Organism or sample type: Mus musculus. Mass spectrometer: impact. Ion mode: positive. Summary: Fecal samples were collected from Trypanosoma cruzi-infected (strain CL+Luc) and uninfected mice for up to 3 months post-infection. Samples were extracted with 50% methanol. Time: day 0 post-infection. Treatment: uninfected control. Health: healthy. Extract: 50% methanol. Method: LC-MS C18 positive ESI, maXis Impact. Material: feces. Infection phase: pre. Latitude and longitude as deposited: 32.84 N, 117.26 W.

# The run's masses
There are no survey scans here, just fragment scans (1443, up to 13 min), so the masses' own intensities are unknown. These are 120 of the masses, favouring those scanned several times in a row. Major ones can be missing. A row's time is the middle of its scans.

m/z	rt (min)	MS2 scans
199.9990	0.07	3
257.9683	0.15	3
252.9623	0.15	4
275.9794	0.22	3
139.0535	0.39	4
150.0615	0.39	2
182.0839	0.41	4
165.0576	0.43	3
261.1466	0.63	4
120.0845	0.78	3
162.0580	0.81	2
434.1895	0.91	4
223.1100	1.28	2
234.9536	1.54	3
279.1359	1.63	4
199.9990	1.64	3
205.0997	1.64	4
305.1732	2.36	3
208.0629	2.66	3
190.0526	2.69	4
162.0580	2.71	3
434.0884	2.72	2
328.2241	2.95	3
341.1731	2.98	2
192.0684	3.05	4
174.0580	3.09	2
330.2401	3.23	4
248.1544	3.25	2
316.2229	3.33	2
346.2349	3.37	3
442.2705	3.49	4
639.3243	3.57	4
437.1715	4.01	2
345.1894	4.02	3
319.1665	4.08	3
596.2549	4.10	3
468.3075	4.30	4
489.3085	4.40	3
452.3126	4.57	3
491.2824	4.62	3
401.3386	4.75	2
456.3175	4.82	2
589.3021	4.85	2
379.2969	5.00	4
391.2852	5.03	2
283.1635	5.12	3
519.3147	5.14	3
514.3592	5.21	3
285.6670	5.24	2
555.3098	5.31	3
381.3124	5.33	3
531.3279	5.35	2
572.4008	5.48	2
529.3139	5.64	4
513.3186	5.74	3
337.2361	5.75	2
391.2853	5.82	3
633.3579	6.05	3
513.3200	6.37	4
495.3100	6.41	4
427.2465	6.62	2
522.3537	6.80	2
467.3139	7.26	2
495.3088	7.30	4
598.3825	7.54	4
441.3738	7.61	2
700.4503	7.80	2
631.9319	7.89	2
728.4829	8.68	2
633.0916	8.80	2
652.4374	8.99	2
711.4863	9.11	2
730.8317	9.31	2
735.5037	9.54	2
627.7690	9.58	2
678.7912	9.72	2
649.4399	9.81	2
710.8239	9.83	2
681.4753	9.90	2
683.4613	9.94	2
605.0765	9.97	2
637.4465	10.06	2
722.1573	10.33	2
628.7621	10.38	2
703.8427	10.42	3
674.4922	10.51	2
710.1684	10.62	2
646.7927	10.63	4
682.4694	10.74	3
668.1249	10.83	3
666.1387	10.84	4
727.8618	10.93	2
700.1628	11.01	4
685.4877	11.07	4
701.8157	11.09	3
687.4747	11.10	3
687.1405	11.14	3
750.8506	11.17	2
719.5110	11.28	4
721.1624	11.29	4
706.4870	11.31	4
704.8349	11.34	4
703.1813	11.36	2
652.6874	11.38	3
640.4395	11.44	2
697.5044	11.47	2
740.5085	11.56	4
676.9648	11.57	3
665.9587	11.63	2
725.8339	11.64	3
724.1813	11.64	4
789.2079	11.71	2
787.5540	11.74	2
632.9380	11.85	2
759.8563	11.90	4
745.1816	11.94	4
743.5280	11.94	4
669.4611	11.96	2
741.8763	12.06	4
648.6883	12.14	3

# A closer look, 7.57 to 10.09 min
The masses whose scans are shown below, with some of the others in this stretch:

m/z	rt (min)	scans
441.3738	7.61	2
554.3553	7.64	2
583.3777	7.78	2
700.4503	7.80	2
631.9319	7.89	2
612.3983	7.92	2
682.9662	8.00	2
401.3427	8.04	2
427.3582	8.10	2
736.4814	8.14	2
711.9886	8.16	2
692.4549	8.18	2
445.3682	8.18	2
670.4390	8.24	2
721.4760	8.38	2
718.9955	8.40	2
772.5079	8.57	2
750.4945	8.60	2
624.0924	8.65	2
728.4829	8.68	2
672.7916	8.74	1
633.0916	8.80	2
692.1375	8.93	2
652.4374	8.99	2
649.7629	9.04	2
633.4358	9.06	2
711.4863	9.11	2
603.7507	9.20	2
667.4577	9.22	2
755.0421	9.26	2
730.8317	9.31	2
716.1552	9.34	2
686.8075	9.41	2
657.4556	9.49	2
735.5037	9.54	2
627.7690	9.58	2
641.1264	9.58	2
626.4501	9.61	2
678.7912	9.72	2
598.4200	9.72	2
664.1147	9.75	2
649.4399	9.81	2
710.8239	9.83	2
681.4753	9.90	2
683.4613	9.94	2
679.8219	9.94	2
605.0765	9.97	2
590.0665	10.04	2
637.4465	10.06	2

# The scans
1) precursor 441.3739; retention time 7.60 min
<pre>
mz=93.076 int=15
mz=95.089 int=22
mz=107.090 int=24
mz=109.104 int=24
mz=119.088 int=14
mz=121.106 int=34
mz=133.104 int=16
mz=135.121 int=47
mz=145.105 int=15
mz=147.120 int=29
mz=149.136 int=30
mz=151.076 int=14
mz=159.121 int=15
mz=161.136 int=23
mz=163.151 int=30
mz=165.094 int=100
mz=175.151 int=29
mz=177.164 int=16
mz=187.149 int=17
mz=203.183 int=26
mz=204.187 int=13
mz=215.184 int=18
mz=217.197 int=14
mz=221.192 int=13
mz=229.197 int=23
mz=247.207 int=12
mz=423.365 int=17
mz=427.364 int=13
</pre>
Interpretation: The ion is C30H49O2+. This scan alone may not settle the call. Some main peaks are unassigned, so the spectrum may be mixed.

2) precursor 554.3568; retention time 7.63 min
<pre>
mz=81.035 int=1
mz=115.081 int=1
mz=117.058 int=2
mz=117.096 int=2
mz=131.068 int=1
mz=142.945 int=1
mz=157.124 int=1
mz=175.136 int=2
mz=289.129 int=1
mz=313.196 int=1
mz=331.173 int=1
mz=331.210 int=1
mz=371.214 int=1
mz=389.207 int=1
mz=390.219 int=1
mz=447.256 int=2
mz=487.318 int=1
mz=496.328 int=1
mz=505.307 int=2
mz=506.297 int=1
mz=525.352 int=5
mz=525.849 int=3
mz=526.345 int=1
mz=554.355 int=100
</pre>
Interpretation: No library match. No formula scored well.

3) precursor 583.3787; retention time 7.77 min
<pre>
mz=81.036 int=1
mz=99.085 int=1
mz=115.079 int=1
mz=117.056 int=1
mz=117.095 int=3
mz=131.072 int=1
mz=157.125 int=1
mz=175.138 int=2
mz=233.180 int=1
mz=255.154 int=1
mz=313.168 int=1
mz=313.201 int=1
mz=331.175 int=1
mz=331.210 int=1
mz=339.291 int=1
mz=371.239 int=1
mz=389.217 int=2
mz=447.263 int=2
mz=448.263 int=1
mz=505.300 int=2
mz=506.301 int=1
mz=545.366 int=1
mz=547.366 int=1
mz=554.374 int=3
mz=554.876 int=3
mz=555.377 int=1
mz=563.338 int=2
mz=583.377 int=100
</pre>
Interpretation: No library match. No formula scored well.

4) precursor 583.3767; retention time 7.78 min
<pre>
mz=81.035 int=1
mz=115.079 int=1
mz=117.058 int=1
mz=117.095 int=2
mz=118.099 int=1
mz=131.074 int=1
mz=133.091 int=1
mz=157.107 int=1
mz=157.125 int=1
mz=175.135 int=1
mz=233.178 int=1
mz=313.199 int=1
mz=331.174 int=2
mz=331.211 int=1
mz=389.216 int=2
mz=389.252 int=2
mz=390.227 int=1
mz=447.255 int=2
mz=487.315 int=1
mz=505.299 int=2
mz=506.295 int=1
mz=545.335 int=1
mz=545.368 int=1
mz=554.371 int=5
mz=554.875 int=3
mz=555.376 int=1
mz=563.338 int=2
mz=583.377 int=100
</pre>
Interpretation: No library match. No formula scored well.

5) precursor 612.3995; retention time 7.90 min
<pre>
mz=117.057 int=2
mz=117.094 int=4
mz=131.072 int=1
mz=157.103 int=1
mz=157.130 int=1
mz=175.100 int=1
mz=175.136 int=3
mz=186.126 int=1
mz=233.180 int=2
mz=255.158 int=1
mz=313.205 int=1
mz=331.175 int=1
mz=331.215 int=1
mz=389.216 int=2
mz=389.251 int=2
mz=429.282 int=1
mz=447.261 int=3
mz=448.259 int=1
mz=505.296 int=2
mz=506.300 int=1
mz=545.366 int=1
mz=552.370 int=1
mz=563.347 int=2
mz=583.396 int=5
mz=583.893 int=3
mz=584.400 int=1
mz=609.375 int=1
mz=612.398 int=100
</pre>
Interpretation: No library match. No formula scored well.

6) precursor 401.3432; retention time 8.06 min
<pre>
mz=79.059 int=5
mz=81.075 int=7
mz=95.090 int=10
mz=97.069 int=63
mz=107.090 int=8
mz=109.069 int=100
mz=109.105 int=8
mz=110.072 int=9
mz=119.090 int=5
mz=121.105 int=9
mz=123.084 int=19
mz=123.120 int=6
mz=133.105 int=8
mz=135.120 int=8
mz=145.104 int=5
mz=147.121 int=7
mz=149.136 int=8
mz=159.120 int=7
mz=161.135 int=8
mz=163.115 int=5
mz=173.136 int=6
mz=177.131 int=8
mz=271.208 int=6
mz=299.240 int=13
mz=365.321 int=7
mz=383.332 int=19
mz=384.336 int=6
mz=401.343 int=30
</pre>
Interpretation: Ion C27H45O2+, likely [M+H]+ of C27H44O2; structure open. Some main peaks are unassigned, so the spectrum may be mixed.

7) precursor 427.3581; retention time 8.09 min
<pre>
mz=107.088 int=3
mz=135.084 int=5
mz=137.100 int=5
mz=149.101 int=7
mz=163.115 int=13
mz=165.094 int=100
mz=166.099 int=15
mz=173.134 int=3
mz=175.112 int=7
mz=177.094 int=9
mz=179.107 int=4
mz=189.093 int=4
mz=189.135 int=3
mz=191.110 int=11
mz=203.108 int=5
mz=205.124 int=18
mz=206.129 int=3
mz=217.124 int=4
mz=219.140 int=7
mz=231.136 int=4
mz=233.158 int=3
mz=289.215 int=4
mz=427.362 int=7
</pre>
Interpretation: Ion C29H47O2+, likely [M+H]+ of C29H46O2; structure open. This scan alone may not settle the call.
Assigned peaks:
  m/z 427.362 precursor
  m/z 219.140 C14H19O2+
  m/z 205.124 C13H17O2+
  m/z 203.108 C13H15O2+
  m/z 177.094 C11H13O2+
  m/z 165.094 C10H13O2+

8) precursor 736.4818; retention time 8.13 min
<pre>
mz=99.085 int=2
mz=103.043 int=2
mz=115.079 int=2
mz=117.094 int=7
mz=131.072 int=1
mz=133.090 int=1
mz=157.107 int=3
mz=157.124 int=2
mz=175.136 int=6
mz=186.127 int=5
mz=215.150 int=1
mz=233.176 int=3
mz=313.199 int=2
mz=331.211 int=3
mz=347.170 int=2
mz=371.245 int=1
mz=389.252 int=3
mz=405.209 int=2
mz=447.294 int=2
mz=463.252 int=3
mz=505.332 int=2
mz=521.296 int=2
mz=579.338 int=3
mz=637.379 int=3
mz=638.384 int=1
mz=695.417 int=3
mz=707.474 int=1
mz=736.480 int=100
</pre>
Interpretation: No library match. No formula scored well.

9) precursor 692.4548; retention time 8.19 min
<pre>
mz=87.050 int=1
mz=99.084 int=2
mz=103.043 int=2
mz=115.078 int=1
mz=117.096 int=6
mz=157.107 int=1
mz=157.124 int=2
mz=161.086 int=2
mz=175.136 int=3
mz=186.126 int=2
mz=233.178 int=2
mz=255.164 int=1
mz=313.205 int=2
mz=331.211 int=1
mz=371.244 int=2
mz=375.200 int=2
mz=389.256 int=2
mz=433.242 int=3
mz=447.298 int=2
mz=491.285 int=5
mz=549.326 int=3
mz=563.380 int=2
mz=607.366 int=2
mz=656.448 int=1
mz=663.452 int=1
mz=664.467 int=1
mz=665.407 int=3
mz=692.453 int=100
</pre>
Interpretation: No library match. No formula scored well. Losses from the precursor: CO to 664.467.

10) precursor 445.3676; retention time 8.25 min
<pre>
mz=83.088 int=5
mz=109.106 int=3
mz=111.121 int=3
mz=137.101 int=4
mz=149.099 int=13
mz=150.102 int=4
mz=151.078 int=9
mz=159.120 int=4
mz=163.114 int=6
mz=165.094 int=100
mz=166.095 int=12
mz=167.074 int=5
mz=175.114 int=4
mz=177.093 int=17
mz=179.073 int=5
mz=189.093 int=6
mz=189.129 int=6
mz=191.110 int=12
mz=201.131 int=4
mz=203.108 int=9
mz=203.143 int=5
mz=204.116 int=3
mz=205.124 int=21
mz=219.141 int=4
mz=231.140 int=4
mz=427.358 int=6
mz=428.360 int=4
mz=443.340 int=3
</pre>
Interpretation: Ion C29H49O3+, likely [M+H]+ of C29H48O3; structure open. This scan alone may not settle the call.
Assigned peaks:
  m/z 231.140 C15H19O2+
  m/z 219.141 C14H19O2+
  m/z 205.124 C13H17O2+
  m/z 189.129 C13H17O+
  m/z 189.093 C12H13O2+
  m/z 179.073 C10H11O3+
  m/z 177.093 C11H13O2+
  m/z 175.114 C12H15O+
  m/z 165.094 C10H13O2+
  m/z 163.114 C11H15O+

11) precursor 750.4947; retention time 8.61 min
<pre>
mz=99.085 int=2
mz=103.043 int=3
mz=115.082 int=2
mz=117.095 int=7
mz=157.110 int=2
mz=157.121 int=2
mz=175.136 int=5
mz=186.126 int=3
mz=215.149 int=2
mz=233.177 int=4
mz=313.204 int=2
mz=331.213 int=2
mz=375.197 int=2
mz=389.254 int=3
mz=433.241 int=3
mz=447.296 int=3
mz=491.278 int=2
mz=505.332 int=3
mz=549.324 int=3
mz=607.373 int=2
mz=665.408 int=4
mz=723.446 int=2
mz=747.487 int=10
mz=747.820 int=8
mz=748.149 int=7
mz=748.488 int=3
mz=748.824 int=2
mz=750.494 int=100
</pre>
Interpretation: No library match. No formula scored well.

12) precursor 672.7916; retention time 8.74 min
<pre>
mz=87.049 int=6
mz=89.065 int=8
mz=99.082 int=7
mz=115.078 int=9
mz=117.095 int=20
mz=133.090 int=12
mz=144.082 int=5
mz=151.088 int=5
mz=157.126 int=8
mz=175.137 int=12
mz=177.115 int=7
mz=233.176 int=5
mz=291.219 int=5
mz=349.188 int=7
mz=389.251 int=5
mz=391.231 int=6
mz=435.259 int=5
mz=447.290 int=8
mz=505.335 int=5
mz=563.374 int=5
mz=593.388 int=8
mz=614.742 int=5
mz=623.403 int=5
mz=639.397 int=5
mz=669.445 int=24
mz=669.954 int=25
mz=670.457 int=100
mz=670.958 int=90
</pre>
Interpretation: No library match. No formula scored well.

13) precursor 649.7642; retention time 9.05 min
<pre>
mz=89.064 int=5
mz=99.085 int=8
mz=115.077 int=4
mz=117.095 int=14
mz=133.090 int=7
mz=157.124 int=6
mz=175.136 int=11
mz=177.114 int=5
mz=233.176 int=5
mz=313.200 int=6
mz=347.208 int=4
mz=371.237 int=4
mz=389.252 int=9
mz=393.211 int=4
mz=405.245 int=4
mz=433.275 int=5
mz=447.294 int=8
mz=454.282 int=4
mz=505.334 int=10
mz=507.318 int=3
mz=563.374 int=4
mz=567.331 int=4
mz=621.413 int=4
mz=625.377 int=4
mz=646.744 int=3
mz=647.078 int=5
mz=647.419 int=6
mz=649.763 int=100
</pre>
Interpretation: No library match. No formula scored well.

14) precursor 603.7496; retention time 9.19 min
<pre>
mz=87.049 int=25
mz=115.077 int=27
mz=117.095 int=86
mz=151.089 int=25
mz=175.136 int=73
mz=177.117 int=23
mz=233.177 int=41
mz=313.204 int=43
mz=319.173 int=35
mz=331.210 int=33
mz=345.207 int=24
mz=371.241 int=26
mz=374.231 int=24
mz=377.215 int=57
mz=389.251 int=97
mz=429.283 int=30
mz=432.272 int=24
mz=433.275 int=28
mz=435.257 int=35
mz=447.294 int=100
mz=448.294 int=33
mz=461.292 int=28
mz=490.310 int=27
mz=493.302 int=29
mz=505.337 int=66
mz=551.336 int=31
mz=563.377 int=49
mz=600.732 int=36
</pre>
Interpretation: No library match. No formula scored well.

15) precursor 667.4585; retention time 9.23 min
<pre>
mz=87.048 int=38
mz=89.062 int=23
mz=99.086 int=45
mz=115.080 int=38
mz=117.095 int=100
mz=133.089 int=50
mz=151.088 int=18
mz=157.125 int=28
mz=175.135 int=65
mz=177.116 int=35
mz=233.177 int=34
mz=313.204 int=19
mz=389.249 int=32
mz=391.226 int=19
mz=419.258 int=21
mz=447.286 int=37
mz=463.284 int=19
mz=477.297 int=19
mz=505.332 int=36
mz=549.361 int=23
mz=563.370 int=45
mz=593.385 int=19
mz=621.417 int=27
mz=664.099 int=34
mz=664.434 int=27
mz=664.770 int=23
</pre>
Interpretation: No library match. No formula scored well.

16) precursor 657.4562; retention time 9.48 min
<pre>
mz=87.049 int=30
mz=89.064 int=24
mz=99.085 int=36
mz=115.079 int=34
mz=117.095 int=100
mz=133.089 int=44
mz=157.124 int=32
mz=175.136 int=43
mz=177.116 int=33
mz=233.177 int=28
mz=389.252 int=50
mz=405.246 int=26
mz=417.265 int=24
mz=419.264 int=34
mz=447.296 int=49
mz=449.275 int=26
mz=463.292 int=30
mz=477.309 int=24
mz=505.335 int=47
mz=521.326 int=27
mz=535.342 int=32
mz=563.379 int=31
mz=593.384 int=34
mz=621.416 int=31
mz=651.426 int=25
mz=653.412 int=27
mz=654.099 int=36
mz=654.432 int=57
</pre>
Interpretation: Ion formula probably C34H66NaO10+. This spectrum alone may not be enough to confirm it.

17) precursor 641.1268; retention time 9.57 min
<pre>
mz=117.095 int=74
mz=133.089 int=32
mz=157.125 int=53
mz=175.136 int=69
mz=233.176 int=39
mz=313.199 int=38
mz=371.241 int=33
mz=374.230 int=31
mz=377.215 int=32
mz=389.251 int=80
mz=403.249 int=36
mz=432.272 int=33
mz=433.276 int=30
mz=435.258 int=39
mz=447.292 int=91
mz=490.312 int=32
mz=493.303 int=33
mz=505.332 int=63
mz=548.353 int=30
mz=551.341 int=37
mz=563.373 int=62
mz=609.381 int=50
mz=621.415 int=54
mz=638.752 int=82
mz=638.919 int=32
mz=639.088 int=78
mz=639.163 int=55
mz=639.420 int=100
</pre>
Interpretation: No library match. No formula scored well.

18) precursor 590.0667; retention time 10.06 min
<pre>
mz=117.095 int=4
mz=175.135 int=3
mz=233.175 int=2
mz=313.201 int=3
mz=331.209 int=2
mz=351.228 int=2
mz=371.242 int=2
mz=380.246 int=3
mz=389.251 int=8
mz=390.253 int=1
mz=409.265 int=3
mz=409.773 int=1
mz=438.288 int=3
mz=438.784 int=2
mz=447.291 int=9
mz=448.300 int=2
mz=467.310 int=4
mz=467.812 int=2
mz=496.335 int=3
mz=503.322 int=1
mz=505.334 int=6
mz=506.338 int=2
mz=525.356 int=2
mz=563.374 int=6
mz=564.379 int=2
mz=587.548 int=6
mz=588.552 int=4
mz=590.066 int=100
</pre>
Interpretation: Reads as inorganic or metal-containing ion. This scan alone may not settle the call.

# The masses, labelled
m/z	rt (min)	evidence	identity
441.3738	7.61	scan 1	probably C30H49O2+ (the spectrum may be mixed)
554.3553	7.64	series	probably an ethoxylated polymer, one of a series 44.026 Da apart in neutral mass
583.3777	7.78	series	probably an ethoxylated polymer, one of a series 44.026 Da apart in neutral mass
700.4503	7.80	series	probably an ethoxylated polymer, one of a series 44.026 Da apart in neutral mass
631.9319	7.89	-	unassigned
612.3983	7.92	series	probably an ethoxylated polymer, one of a series 44.026 Da apart in neutral mass
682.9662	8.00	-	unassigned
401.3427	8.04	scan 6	probably C27H44O2 [M+H]+ (the spectrum may be mixed)
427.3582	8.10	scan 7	probably C29H46O2 [M+H]+
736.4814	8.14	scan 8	unassigned
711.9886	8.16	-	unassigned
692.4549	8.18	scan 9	unassigned
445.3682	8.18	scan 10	probably C29H48O3 [M+H]+
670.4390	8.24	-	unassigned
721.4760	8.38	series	probably an ethoxylated polymer, one of a series 44.026 Da apart in neutral mass
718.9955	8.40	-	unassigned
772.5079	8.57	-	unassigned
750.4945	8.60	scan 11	unassigned
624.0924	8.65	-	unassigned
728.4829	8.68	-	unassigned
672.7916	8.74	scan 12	unassigned
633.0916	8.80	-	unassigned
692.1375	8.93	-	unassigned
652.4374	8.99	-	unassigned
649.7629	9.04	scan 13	unassigned
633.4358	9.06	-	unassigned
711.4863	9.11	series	probably an ethoxylated polymer, one of a series 44.026 Da apart in neutral mass
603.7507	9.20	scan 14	unassigned
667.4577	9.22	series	probably an ethoxylated polymer, one of a series 44.026 Da apart in neutral mass
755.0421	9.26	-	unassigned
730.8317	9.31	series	probably an ethoxylated polymer, one of a series 44.026 Da apart in neutral mass
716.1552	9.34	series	probably an ethoxylated polymer, one of a series 44.026 Da apart in neutral mass
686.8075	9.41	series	probably an ethoxylated polymer, one of a series 44.026 Da apart in neutral mass
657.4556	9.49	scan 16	tentatively C34H66NaO10+, in a PEG-type series, so probably a contaminant
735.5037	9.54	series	probably an ethoxylated polymer, one of a series 44.026 Da apart in neutral mass
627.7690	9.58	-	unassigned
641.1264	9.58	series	probably an ethoxylated polymer, one of a series 44.026 Da apart in neutral mass
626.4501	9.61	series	probably an ethoxylated polymer, one of a series 44.026 Da apart in neutral mass
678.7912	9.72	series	probably an ethoxylated polymer, one of a series 44.026 Da apart in neutral mass
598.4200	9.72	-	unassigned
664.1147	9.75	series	probably an ethoxylated polymer, one of a series 44.026 Da apart in neutral mass
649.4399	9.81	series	probably an ethoxylated polymer, one of a series 44.026 Da apart in neutral mass
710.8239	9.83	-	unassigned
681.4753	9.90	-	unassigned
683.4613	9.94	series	probably an ethoxylated polymer, one of a series 44.026 Da apart in neutral mass
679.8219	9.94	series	probably an ethoxylated polymer, one of a series 44.026 Da apart in neutral mass
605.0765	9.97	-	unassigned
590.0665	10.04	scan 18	probably an inorganic or metal-containing ion
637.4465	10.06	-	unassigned